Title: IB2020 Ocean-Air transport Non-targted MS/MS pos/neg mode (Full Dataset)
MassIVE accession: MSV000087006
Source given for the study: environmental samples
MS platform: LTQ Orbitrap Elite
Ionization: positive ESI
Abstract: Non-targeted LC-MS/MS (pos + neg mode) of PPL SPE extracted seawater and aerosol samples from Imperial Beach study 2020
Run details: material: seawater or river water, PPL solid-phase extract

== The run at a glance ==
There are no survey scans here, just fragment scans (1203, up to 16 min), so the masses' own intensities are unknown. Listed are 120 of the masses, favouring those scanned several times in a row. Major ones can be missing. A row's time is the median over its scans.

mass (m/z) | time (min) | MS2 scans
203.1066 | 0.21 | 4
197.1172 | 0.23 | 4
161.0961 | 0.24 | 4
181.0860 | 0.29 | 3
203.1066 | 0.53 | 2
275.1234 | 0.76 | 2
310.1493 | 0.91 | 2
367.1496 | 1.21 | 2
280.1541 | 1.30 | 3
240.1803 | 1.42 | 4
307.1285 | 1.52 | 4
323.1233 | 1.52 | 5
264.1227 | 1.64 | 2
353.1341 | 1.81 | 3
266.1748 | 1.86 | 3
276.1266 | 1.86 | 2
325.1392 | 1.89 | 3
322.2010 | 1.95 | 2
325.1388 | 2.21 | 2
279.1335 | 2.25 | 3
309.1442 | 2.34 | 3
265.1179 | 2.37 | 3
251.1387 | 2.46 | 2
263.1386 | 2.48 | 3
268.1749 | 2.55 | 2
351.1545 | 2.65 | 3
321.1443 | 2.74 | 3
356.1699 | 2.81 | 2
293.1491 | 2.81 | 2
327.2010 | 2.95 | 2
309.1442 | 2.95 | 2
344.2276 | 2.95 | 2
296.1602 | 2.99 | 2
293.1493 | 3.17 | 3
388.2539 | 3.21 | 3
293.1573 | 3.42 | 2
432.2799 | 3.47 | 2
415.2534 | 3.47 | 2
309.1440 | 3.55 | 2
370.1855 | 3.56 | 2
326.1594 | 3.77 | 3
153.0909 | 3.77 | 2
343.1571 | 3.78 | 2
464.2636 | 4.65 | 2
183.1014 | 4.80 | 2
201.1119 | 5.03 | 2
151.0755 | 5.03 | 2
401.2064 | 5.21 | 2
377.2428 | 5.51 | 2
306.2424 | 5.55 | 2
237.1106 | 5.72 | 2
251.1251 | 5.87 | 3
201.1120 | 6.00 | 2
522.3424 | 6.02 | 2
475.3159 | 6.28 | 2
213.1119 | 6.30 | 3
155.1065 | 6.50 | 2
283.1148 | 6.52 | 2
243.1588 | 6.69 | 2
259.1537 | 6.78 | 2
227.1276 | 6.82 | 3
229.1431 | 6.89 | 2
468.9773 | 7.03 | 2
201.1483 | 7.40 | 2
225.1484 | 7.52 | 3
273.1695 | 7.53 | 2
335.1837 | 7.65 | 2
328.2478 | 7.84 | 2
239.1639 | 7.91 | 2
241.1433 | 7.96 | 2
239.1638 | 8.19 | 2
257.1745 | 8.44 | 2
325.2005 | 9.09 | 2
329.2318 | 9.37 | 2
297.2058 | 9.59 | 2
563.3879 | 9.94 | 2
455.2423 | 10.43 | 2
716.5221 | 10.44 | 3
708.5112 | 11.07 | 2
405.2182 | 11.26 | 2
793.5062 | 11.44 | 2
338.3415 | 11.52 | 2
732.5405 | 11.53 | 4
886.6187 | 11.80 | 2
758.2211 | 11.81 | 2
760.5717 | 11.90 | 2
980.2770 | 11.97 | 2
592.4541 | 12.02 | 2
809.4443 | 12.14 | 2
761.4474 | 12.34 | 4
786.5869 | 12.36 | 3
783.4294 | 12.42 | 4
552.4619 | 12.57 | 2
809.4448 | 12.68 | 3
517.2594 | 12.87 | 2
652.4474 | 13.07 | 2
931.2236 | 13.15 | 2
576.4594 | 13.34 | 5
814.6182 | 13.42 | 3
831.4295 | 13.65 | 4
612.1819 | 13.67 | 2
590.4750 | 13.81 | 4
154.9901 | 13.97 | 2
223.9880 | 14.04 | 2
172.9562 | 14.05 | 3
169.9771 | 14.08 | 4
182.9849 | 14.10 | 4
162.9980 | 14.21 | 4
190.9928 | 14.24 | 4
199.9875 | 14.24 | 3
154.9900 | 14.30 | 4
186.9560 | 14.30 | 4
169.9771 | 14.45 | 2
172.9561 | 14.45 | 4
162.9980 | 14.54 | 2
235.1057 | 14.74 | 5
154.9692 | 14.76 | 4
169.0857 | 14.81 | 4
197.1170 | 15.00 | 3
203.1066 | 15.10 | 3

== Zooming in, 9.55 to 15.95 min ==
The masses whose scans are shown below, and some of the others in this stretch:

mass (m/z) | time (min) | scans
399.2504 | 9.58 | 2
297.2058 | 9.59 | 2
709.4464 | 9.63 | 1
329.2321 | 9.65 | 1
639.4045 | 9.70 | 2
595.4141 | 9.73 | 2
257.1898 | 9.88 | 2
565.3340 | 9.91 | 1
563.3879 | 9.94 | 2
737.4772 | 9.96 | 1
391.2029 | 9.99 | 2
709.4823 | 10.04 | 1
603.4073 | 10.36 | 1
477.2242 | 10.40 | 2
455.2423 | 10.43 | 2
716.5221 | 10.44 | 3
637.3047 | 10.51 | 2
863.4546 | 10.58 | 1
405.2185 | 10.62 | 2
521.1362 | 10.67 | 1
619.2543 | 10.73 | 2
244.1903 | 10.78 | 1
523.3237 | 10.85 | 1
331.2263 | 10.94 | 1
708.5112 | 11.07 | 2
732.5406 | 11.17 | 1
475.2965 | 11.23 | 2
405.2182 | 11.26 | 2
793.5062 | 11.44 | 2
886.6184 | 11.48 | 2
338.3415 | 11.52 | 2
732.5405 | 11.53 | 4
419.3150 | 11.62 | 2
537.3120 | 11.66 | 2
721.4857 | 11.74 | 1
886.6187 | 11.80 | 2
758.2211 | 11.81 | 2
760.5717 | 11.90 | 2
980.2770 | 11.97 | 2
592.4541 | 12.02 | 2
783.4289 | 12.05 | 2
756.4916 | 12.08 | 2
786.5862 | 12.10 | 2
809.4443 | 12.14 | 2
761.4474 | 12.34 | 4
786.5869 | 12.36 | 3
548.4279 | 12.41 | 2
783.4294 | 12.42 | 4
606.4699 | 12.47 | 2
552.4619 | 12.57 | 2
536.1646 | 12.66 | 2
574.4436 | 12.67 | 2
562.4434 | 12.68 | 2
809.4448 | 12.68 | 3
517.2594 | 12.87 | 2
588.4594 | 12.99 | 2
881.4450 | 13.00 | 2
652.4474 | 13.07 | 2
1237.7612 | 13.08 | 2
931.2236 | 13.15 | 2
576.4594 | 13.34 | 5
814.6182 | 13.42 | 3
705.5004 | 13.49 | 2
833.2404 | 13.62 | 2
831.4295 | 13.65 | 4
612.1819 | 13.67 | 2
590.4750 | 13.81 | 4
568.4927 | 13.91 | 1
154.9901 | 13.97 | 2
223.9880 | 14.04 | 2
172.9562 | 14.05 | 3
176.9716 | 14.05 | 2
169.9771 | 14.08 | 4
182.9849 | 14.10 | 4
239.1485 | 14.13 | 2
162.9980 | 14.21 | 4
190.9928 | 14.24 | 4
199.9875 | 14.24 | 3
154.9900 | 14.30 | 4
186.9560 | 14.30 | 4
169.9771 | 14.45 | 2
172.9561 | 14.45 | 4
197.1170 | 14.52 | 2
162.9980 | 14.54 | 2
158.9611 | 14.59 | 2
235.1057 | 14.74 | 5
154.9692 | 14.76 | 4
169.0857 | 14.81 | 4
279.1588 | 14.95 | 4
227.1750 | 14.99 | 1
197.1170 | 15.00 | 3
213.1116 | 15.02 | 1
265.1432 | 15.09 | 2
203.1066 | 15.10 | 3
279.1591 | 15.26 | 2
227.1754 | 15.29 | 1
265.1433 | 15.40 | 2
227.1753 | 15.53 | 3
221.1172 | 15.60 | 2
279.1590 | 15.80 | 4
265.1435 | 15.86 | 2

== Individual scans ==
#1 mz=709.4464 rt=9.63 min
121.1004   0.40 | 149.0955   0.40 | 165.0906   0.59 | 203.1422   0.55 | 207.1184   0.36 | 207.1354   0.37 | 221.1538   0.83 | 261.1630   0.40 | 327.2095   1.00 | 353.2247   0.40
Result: Fragments with one fitting formula: 165.0906 C10H13O2+, 149.0955 C10H13O+, 121.1004 C9H13+.

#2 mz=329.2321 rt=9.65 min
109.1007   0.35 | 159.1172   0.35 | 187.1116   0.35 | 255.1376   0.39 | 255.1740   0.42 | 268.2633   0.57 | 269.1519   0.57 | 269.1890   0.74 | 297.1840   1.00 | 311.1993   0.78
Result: Tentative composition C18H33O5+. This spectrum alone may not be enough to confirm it.

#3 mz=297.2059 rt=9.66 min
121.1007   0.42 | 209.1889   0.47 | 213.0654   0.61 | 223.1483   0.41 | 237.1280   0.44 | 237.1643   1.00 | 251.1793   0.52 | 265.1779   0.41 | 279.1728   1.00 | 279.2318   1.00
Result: Composition C17H29O4+; not identified further. A better scan would help confirm this.

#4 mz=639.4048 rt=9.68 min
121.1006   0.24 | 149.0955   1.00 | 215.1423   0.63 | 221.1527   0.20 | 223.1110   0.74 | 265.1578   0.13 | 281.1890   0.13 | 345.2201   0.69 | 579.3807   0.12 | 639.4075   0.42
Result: Tentative composition C42H55O5+. Estimated probability 0.63.
Peaks: 639.4075 C42H55O5+ (precursor) | 579.3807 C40H51O3+ (loss of C2H4O2) | 345.2201 C25H29O+ | 281.1890 C20H25O+ | 265.1578 C19H21O+ | 223.1110 C16H15O+ | 221.1527 C14H21O2+ | 215.1423 C15H19O+ | 149.0955 C10H13O+ | 121.1006 C9H13+

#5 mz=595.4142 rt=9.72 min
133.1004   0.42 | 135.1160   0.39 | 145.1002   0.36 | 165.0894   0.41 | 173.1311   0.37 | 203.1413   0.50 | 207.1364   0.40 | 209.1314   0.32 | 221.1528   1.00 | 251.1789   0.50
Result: Fragments with one fitting formula: 145.1002 C11H13+, 135.1160 C10H15+, 133.1004 C10H13+.

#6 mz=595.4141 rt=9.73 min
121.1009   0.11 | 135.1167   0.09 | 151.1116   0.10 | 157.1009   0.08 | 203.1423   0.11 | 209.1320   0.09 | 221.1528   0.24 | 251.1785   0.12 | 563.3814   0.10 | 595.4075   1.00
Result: Fragments with one fitting formula: 157.1009 C12H13+, 135.1167 C10H15+, 121.1009 C9H13+.

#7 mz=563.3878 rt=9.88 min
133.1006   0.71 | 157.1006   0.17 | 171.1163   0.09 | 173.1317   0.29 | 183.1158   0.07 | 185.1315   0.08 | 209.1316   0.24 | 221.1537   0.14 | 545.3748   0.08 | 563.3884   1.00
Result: Ion C40H51O2+, likely [M+H]+ of C40H50O2; structure open. Estimated probability 0.92. Class: Prenol lipids.
Peaks: 563.3884 C40H51O2+ (precursor) | 545.3748 C40H49O+ (loss of H2O) | 209.1316 C16H17+ | 185.1315 C14H17+ | 183.1158 C14H15+ | 173.1317 C13H17+ | 171.1163 C13H15+ | 157.1006 C12H13+ | 133.1006 C10H13+

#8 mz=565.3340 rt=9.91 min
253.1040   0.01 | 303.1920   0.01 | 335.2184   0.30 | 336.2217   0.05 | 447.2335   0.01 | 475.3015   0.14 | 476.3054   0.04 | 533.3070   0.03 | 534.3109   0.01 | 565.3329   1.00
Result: Ion C29H50NaO9+, likely [M+Na]+ of C29H50O9; structure open. Estimated probability 0.98.
Peaks: 565.3329 C29H50NaO9+ (precursor) | 533.3070 C28H46NaO8+ (loss of CH4O) | 475.3015 C26H44NaO6+ (loss of C3H6O3) | 335.2184 C18H32NaO4+ | 303.1920 C17H28NaO3+ | 253.1040 C11H18NaO5+

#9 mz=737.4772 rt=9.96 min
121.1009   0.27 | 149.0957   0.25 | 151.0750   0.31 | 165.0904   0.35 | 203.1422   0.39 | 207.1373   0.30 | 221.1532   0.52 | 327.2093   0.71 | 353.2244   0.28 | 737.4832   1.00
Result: Ranked ion formulas (unconfirmed): C48H65O6+ 0.54. If right, neutral C48H64O6, [M+H]+. If C48H65O6+: fragment formulas: 353.2244 C27H29+, 327.2093 C25H27+, 221.1532 C14H21O2+, 207.1373 C13H19O2+, 203.1422 C14H19O+, 165.0904 C10H13O2+, 151.0750 C9H11O2+, 149.0957 C10H13O+, 121.1009 C9H13+.

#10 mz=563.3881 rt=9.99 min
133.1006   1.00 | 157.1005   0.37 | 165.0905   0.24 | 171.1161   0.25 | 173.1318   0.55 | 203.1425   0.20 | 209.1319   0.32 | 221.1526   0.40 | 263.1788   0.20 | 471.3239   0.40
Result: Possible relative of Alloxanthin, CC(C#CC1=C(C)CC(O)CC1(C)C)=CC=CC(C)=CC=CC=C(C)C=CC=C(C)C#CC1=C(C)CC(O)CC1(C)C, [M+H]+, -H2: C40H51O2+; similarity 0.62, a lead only. Ranked ion formulas (unconfirmed): C40H51O2+ 0.82. If right, neutral C40H50O2, [M+H]+. If C40H51O2+: assigned ions: 471.3239 C33H43O2+, 263.1788 C20H23+, 221.1526 C14H21O2+, 209.1319 C16H17+, 203.1425 C14H19O+, 173.1318 C13H17+, 171.1161 C13H15+, 165.0905 C10H13O2+, 157.1005 C12H13+, 133.1006 C10H13+.

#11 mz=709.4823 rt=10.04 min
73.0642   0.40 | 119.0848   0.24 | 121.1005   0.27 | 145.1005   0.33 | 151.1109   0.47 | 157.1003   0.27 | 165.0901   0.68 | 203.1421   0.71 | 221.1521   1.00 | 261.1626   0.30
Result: Ranked ion formulas (unconfirmed): C47H65O5+ 0.64. If right, neutral C47H64O5, [M+H]+. If C47H65O5+: assigned ions: 261.1626 C20H21+, 221.1521 C14H21O2+, 203.1421 C14H19O+, 165.0901 C10H13O2+, 157.1003 C12H13+, 151.1109 C10H15O+, 145.1005 C11H13+, 121.1005 C9H13+, 119.0848 C9H11+, 73.0642 C4H9O+.

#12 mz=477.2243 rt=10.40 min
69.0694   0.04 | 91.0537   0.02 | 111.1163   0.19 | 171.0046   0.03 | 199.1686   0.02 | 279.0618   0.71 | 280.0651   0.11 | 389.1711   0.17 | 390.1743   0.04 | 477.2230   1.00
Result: [M+Na]+ of C27H34O6; a weak lead is CC(C)C(=O)OCC(C)(C)C(OC(=O)c1ccccc1C(=O)OCc1ccccc1)C(C)C or something close to it. Estimated probability 0.56.
Peaks: 477.2230 C27H34NaO6+ (precursor) | 389.1711 C23H26NaO4+ (loss of C4H8O2) | 279.0618 C15H12NaO4+ | 111.1163 C8H15+ | 69.0694 C5H9+

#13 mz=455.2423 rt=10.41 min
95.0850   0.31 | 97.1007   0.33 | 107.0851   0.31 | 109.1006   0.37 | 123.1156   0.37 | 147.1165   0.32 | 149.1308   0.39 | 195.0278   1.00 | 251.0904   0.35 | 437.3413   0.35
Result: Comes out with scan 12, and together they fit one molecule, C27H34O6, as [M+Na]+ there and [M+H]+ here. That would make the ion C27H35O6+.
Peaks: 251.0904 C13H15O5+ | 195.0278 C9H7O5+ | 149.1308 C11H17+ | 147.1165 C11H15+ | 123.1156 C9H15+ | 109.1006 C8H13+ | 107.0851 C8H11+ | 97.1007 C7H13+ | 95.0850 C7H11+

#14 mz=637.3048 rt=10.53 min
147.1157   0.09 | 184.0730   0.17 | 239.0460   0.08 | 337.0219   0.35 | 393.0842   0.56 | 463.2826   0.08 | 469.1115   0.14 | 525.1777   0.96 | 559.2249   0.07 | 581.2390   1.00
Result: [M+H]+ of C33H50O8P2; best candidate, uncertain: CC(C)(C)c1ccc(OP2(=O)OCC3(CO2)COP(=O)(Oc2ccc(C(C)(C)C)cc2C(C)(C)C)OC3)c(C(C)(C)C)c1. Estimated probability 0.62.
Peaks: 581.2390 C29H43O8P2+ (loss of C4H8) | 525.1777 C25H35O8P2+ | 463.2826 C30H39O4+ | 393.0842 C15H23O8P2+ | 337.0219 C11H15O8P2+ | 239.0460 C11H12O4P+ | 147.1157 C11H15+
Structure candidates for C33H50O8P2 [M+H]+, most likely first: CC(C)(C)c1ccc(OP2(=O)OCC3(CO2)COP(=O)(Oc2ccc(C(C)(C)C)cc2C(C)(C)C)OC3)c(C(C)(C)C)c1 (0.62) | not listed (0.38)

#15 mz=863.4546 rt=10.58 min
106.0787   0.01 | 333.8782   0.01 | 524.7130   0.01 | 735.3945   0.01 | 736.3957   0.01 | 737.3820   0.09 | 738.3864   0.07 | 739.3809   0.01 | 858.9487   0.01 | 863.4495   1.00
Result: Ion C47H68NaO13+, likely [M+Na]+ of C47H68O13; structure open. Another ion of the same compound would help confirm this. Estimated probability 0.79.
Peaks: 863.4495 C47H68NaO13+ (precursor) | 739.3809 C45H55O9+ | 737.3820 C40H58NaO11+

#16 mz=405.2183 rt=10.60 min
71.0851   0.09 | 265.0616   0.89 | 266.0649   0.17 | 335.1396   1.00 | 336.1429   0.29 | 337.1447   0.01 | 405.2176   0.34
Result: Ion C23H34O4P+, likely [M+H]+ of C23H33O4P; structure open. Estimated probability 0.87.
Peaks: 405.2176 C23H34O4P+ (precursor) | 335.1396 C18H24O4P+ (loss of C5H10) | 265.0616 C13H14O4P+ | 71.0851 C5H11+
Structure candidates for C23H33O4P [M+H]+, most likely first: CCC(C)(C)c1ccc(OP(=O)(OC)Oc2ccc(C(C)(C)CC)cc2)cc1 (in silico) (0.17) | not listed (0.83)

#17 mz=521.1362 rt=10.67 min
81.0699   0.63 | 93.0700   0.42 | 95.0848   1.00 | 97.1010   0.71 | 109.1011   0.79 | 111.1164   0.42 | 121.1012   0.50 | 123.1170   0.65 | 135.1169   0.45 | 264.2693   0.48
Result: Formula only (level 4): ion C19H20F2N10O4P+; adduct uncertain.
Peaks: 123.1170 C9H15+ | 111.1164 C8H15+ | 109.1011 C8H13+ | 97.1010 C7H13+ | 95.0848 C7H11+ | 81.0699 C6H9+

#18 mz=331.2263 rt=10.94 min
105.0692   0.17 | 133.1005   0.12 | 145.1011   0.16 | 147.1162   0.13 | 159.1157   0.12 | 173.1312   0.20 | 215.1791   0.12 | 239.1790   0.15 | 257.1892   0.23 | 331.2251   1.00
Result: Composition C21H31O3+; not identified further. Estimated probability 0.99.
Peaks: 331.2251 C21H31O3+ (precursor) | 257.1892 C18H25O+ (loss of C3H6O2) | 239.1790 C18H23+ (loss of C3H8O3) | 215.1791 C16H23+ | 173.1312 C13H17+ | 159.1157 C12H15+ | 147.1162 C11H15+ | 145.1011 C11H13+ | 133.1005 C10H13+ | 105.0692 C8H9+

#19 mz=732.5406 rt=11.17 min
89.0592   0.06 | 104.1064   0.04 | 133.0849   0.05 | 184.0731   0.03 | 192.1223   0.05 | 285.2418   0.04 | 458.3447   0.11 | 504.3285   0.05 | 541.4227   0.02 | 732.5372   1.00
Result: Ion C43H74NO8+, likely [M+H]+ of C43H73NO8; structure open. A better scan would help confirm this. Estimated probability 0.71.
Peaks: 732.5372 C43H74NO8+ (precursor) | 541.4227 C35H57O4+ | 504.3285 C29H46NO6+ | 458.3447 C25H48NO6+ | 285.2418 C17H33O3+ | 192.1223 C8H18NO4+ | 104.1064 C5H14NO+

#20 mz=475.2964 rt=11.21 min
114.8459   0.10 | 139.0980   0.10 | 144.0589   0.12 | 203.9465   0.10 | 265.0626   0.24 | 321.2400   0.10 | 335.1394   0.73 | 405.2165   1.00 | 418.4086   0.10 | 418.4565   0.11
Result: Ranked ion formulas (unconfirmed): C28H44O4P+ 0.53. If right, neutral C28H43O4P, [M+H]+. If C28H44O4P+: assigned product ions: 405.2165 C23H34O4P+, 335.1394 C18H24O4P+.

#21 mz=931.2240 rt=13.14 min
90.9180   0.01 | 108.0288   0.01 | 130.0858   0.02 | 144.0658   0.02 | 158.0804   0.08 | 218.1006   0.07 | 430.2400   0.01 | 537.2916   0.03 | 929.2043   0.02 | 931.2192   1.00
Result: Fragments with one fitting formula: 158.0804 C7H12NO3+, 130.0858 C6H12NO2+.

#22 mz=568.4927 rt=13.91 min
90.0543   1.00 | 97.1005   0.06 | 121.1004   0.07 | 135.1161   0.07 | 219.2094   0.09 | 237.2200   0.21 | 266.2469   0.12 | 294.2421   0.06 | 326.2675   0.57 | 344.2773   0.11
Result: Composition C34H66NO5+; not identified further. Estimated probability 1.00.
Peaks: 344.2773 C19H38NO4+ | 326.2675 C19H36NO3+ | 294.2421 C18H32NO2+ | 266.2469 C17H32NO+ | 237.2200 C16H29O+ | 219.2094 C16H27+ | 135.1161 C10H15+ | 121.1004 C9H13+ | 97.1005 C7H13+ | 90.0543 C3H8NO2+

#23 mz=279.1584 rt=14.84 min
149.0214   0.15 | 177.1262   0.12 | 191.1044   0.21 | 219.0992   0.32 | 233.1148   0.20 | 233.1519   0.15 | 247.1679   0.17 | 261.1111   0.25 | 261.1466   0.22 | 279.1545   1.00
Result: Tentative composition C16H23O4+.

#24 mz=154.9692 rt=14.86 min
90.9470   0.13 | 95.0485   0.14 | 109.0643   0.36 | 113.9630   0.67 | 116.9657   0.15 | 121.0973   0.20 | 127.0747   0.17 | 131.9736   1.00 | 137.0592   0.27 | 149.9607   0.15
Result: Reads as inorganic or metal-containing ion. Estimated probability 0.80.

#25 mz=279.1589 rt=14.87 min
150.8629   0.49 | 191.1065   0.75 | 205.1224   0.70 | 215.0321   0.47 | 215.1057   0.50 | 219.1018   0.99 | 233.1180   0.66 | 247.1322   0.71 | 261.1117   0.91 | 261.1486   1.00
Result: Composition C16H23O4+; not identified further.

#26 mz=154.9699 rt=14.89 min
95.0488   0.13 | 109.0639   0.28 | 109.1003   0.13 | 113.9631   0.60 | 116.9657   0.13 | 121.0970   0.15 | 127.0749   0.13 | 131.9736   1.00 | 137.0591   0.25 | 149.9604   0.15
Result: Reads as inorganic or metal-containing ion. Estimated probability 0.80.

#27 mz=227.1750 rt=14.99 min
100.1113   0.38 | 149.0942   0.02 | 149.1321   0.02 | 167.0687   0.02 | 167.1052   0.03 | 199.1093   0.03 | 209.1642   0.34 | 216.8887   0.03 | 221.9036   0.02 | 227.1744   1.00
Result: [M+H]+ of C12H22N2O2; best candidate, uncertain: 1,8-diazacyclotetradecane-2,7-dione, O=C1CCCCC(=O)NCCCCCCN1. Estimated probability 0.58.
Peaks: 227.1744 C12H23N2O2+ (precursor) | 209.1642 C12H21N2O+ (loss of H2O) | 167.1052 C10H15O2+ (loss of C2H8N2) | 149.1321 C11H17+ (loss of CH6N2O2) | 100.1113 C6H14N+
Structure candidates for C12H22N2O2 [M+H]+, most likely first: 1,8-diazacyclotetradecane-2,7-dione, O=C1CCCCC(=O)NCCCCCCN1 (0.58) | not listed (0.42)

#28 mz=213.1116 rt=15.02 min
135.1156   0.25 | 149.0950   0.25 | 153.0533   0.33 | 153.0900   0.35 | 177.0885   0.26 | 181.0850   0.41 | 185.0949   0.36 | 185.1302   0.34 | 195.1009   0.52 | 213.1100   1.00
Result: Composition C11H17O4+; not identified further.

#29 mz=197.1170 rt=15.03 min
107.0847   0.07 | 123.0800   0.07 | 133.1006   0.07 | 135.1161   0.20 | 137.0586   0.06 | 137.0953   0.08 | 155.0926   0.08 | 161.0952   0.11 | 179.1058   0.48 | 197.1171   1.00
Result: [M+H]+ of C11H16O3; probably Loliolide, CC1(C)CC(O)CC2(C)OC(=O)C=C12 or a near isomer. Estimated probability 0.83.
Peaks: 197.1171 C11H17O3+ (precursor) | 179.1058 C11H15O2+ (loss of H2O) | 161.0952 C11H13O+ (loss of 2 H2O) | 137.0953 C9H13O+ (loss of C2H4O2) | 137.0586 C8H9O2+ (loss of C3H8O) | 135.1161 C10H15+ (loss of CH2O3) | 133.1006 C10H13+ (loss of CH2O2 + H2O) | 123.0800 C8H11O+ (loss of C3H6O2) | 107.0847 C8H11+ (loss of C3H6O3)
Structure candidates for C11H16O3 [M+H]+, most likely first: Loliolide, CC1(C)CC(O)CC2(C)OC(=O)C=C12 (0.43) | not listed (0.57)

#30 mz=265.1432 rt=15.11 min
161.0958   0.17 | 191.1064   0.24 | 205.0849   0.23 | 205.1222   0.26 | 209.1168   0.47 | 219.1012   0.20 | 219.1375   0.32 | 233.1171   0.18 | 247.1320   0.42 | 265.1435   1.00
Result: Ion C15H21O4+, likely [M+H]+ of C15H20O4; structure open. Estimated probability 0.71.
Peaks: 265.1435 C15H21O4+ (precursor) | 247.1320 C15H19O3+ (loss of H2O) | 233.1171 C14H17O3+ (loss of CH4O) | 219.1375 C14H19O2+ (loss of CH2O2) | 219.1012 C13H15O3+ (loss of C2H6O) | 209.1168 C12H17O3+ (loss of C3H4O) | 205.1222 C13H17O2+ (loss of C2H4O2) | 205.0849 C12H13O3+ (loss of C3H8O) | 191.1064 C12H15O2+ (loss of C3H6O2) | 161.0958 C11H13O+
Structure candidates, most likely first: C=C(CCC1C(C=C(C)C=O)OC(=O)C1C)C(C)=O as [M+H]+ (0.07) | neopentalenolactone D, CC1OC(=O)CC2C(C(=O)O)=CC3CC(C)(C)CC312 as [M+H]+ (0.03) | artemisinin, CC1CCC2C(C)C(=O)OC3OC4(C)CCC1C32OO4 as [M+H-H2O]+ (0.03) | penifulvin A, CC1(C)CC2(C)CC(=O)OC3OC(=O)C4CCC1C342 as [M+H]+ (0.03) | not listed (0.84)

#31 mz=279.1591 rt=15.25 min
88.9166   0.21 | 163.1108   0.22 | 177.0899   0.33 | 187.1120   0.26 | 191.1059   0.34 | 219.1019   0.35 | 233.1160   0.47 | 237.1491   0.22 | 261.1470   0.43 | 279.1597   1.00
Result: Tentative composition C16H23O4+. Estimated probability 0.86.
Peaks: 279.1597 C16H23O4+ (precursor) | 261.1470 C16H21O3+ (loss of H2O) | 233.1160 C14H17O3+ (loss of C2H6O) | 191.1059 C12H15O2+ (loss of C4H8O2) | 177.0899 C11H13O2+ | 163.1108 C11H15O+

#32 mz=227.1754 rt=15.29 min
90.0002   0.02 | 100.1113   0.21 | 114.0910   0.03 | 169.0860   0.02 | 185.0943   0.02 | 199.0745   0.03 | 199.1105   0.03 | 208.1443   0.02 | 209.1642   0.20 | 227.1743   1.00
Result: [M+H]+ of C12H22N2O2; best candidate, uncertain: 1,8-diazacyclotetradecane-2,7-dione, O=C1CCCCC(=O)NCCCCCCN1. Estimated probability 0.60.
Peaks: 227.1743 C12H23N2O2+ (precursor) | 209.1642 C12H21N2O+ (loss of H2O) | 114.0910 C6H12NO+ | 100.1113 C6H14N+
Structure candidates for C12H22N2O2 [M+H]+, most likely first: 1,8-diazacyclotetradecane-2,7-dione, O=C1CCCCC(=O)NCCCCCCN1 (0.60) | not listed (0.40)

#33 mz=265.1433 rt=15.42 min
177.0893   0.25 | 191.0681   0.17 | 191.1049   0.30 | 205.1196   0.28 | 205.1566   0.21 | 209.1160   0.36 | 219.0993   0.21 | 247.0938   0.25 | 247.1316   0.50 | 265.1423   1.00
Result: Composition C15H21O4+; not identified further.

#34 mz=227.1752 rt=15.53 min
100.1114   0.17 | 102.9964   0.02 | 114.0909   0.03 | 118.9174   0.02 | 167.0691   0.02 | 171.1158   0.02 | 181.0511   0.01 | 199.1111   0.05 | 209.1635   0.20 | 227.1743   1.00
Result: Ion C12H23N2O2+, likely [M+H]+ of C12H22N2O2; structure open. A better scan would help confirm this. Estimated probability 0.78.
Peaks: 227.1743 C12H23N2O2+ (precursor) | 209.1635 C12H21N2O+ (loss of H2O) | 114.0909 C6H12NO+ | 100.1114 C6H14N+

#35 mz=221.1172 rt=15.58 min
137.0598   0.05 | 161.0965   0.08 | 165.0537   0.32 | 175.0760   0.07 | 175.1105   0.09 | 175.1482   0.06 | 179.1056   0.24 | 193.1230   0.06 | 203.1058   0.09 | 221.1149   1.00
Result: Ion C13H17O3+, likely [M+H]+ of C13H16O3; structure open. A better scan would help confirm this. Estimated probability 0.71.
Peaks: 221.1149 C13H17O3+ (precursor) | 203.1058 C13H15O2+ (loss of H2O) | 179.1056 C11H15O2+ (loss of C2H2O) | 175.1105 C12H15O+ (loss of CH2O2) | 165.0537 C9H9O3+ (loss of C4H8) | 137.0598 C8H9O2+ (loss of C5H8O)

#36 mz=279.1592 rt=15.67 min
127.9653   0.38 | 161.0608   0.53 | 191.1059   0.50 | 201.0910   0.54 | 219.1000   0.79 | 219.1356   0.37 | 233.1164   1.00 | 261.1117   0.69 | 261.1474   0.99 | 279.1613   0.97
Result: Composition C16H23O4+; not identified further.

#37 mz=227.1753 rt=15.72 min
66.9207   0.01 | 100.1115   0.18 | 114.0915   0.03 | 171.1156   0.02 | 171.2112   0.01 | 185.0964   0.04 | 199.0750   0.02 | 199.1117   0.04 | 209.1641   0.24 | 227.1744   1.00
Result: [M+H]+ of C12H22N2O2; best candidate, uncertain: 1,8-diazacyclotetradecane-2,7-dione, O=C1CCCCC(=O)NCCCCCCN1. Estimated probability 0.59.
Peaks: 227.1744 C12H23N2O2+ (precursor) | 209.1641 C12H21N2O+ (loss of H2O) | 114.0915 C6H12NO+ | 100.1115 C6H14N+
Structure candidates for C12H22N2O2 [M+H]+, most likely first: 1,8-diazacyclotetradecane-2,7-dione, O=C1CCCCC(=O)NCCCCCCN1 (0.59) | not listed (0.41)

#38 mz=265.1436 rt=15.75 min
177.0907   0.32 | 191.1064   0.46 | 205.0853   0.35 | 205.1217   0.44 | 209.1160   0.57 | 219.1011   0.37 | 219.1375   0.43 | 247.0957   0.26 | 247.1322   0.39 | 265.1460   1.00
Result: Ion C15H21O4+, likely [M+H]+ of C15H20O4; structure open. Estimated probability 0.87.
Peaks: 247.1322 C15H19O3+ (loss of H2O) | 219.1375 C14H19O2+ (loss of CH2O2) | 219.1011 C13H15O3+ (loss of C2H6O) | 209.1160 C12H17O3+ (loss of C3H4O) | 205.1217 C13H17O2+ (loss of C2H4O2) | 205.0853 C12H13O3+ (loss of C3H8O) | 191.1064 C12H15O2+ (loss of C3H6O2) | 177.0907 C11H13O2+ (loss of C4H8O2)

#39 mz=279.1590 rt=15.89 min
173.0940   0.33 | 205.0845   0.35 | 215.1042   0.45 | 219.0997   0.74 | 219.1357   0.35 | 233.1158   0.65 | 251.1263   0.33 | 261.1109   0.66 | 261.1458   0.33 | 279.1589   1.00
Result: Ion C16H23O4+, likely [M+H]+ of C16H22O4; structure open.

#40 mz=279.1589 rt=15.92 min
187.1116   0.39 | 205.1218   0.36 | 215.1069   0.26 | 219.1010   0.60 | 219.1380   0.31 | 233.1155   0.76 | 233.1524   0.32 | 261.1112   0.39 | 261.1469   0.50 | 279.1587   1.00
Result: Ion C16H23O4+, likely [M+H]+ of C16H22O4; structure open. Estimated probability 0.72.
Peaks: 279.1587 C16H23O4+ (precursor) | 261.1469 C16H21O3+ (loss of H2O) | 233.1524 C15H21O2+ (loss of CH2O2) | 233.1155 C14H17O3+ (loss of C2H6O) | 219.1010 C13H15O3+ (loss of C3H8O) | 205.1218 C13H17O2+ (loss of C3H6O2) | 187.1116 C13H15O+ (loss of C3H8O3)
Structure candidates for C16H22O4 [M+H]+, most likely first: CCOC(=O)C(=CC1=CCC2CC1C2(C)C)CC(=O)O (0.05) | CCOC(=O)C(=CC1=CC2C(CC1)C2(C)C)CC(=O)O (0.04) | CCOC(=O)C1=C(C(=O)O)CCC2=C1C(C)CCC2C (0.03) | not listed (0.88)

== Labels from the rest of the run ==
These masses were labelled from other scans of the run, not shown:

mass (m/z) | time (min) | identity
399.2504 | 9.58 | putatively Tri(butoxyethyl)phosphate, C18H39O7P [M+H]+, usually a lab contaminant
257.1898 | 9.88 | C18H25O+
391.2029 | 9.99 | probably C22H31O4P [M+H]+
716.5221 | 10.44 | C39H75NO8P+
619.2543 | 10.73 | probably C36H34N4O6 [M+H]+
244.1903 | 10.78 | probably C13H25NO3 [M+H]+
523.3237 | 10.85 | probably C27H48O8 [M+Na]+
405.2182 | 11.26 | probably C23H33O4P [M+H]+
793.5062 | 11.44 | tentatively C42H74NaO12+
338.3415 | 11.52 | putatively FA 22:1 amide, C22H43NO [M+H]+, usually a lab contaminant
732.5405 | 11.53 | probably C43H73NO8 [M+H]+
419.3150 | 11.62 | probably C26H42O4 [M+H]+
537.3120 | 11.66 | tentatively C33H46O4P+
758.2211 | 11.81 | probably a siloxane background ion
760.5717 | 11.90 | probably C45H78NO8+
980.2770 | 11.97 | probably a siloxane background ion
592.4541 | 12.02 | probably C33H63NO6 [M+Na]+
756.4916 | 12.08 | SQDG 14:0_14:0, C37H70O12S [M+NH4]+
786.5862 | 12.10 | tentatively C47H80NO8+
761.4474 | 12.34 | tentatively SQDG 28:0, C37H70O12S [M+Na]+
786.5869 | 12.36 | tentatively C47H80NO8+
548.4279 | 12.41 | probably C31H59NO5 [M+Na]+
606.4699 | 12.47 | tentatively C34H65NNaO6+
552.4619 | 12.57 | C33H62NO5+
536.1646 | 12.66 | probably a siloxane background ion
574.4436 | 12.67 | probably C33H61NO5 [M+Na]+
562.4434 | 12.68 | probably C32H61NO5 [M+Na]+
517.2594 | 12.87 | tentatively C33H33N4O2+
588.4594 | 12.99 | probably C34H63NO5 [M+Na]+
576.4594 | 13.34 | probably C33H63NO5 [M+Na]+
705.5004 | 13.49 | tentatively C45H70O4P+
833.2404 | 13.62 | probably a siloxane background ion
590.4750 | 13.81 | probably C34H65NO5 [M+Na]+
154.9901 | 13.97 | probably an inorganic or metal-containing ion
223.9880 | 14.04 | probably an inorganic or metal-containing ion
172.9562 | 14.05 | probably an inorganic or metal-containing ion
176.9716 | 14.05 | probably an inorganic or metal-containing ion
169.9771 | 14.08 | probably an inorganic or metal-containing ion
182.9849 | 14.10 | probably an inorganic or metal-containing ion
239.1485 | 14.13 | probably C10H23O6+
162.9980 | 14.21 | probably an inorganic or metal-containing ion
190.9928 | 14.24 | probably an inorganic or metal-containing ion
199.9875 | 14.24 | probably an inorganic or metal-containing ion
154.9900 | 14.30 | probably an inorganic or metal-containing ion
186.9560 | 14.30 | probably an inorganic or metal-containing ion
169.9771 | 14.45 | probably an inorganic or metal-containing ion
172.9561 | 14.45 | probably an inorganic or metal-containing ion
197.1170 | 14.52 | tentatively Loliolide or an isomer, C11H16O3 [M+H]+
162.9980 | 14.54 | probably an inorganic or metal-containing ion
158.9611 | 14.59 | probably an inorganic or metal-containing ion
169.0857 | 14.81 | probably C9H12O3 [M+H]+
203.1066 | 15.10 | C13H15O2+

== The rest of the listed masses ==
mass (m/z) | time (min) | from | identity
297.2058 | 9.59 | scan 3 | probably C17H29O4+
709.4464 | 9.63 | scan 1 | unlabelled
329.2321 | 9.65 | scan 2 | tentatively C18H33O5+
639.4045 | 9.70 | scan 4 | tentatively C42H55O5+
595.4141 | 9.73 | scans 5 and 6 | unlabelled
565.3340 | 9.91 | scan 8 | probably C29H50O9 [M+Na]+
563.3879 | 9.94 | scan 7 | probably C40H50O2 [M+H]+
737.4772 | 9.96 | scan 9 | unlabelled
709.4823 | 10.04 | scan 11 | unlabelled
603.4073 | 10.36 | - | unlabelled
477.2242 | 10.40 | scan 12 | tentatively CC(C)C(=O)OCC(C)(C)C(OC(=O)c1ccccc1C(=O)OCc1ccccc1)C(C)C or an isomer, C27H34O6 [M+Na]+, usually a lab contaminant
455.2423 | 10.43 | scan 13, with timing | probably [M+H]+ of the molecule that gives 477.2242 (C27H34O6), usually a lab contaminant
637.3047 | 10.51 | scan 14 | tentatively CC(C)(C)c1ccc(OP2(=O)OCC3(CO2)COP(=O)(Oc2ccc(C(C)(C)C)cc2C(C)(C)C)OC3)c(C(C)(C)C)c1, C33H50O8P2 [M+H]+, usually a lab contaminant
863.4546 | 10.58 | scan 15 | probably C47H68O13 [M+Na]+
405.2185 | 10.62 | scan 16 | probably C23H33O4P [M+H]+
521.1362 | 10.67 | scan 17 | C19H20F2N10O4P+
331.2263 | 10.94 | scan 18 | C21H31O3+
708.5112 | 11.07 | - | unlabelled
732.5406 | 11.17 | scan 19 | probably C43H73NO8 [M+H]+
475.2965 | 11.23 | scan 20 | unlabelled
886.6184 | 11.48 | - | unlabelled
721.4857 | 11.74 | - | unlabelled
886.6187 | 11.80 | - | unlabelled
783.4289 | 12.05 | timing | probably [M+2Na-H]+ of the molecule that gives 756.4916 (SQDG 14:0_14:0)
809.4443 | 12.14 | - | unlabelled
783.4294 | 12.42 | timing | probably [M+2Na-H]+ of the molecule that gives 761.4474 (tentatively SQDG 28:0)
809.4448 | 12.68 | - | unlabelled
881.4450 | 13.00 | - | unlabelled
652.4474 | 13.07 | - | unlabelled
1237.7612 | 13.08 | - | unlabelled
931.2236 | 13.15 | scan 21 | unlabelled
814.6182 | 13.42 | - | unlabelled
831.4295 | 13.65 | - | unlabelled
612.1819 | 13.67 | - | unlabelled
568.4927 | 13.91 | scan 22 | C34H66NO5+
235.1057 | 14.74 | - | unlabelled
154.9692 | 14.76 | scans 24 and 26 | probably an inorganic or metal-containing ion
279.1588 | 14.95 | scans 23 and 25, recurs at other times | tentatively C16H23O4+ (perhaps background, or a peak's tail)
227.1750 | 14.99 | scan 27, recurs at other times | tentatively 1,8-diazacyclotetradecane-2,7-dione, C12H22N2O2 [M+H]+, usually a lab contaminant (perhaps background, or a peak's tail)
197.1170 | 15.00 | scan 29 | likely Loliolide or an isomer, C11H16O3 [M+H]+
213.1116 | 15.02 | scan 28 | probably C11H17O4+
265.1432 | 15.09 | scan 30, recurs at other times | probably C15H20O4 [M+H]+ (perhaps background, or a peak's tail)
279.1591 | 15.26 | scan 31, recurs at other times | tentatively C16H23O4+ (perhaps background, or a peak's tail)
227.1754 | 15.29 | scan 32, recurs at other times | tentatively 1,8-diazacyclotetradecane-2,7-dione, C12H22N2O2 [M+H]+, usually a lab contaminant (perhaps background, or a peak's tail)
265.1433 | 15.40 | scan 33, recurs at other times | probably C15H21O4+ (perhaps background, or a peak's tail)
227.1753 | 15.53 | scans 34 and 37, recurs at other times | tentatively 1,8-diazacyclotetradecane-2,7-dione, C12H22N2O2 [M+H]+, usually a lab contaminant (perhaps background, or a peak's tail)
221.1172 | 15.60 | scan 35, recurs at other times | probably C13H16O3 [M+H]+ (perhaps background, or a peak's tail)
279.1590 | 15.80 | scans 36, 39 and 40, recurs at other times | probably C16H22O4 [M+H]+ (perhaps background, or a peak's tail)
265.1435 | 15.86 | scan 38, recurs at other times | probably C15H20O4 [M+H]+ (perhaps background, or a peak's tail)

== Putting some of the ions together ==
- At 10.40 min, 2 masses probably come from one molecule, tentatively CC(C)C(=O)OCC(C)(C)C(OC(=O)c1ccccc1C(=O)OCc1ccccc1)C(C)C or an isomer (C27H34O6), usually a lab contaminant: 477.2242 [M+Na]+ and 455.2423 [M+H]+.
- At 12.08 min, 2 masses probably come from one molecule, SQDG 14:0_14:0 (C37H70O12S): 756.4916 [M+NH4]+ and 783.4289 [M+2Na-H]+.
- At 12.34 min, 2 masses probably come from one molecule, tentatively SQDG 28:0 (C37H70O12S): 761.4474 [M+Na]+ and 783.4294 [M+2Na-H]+.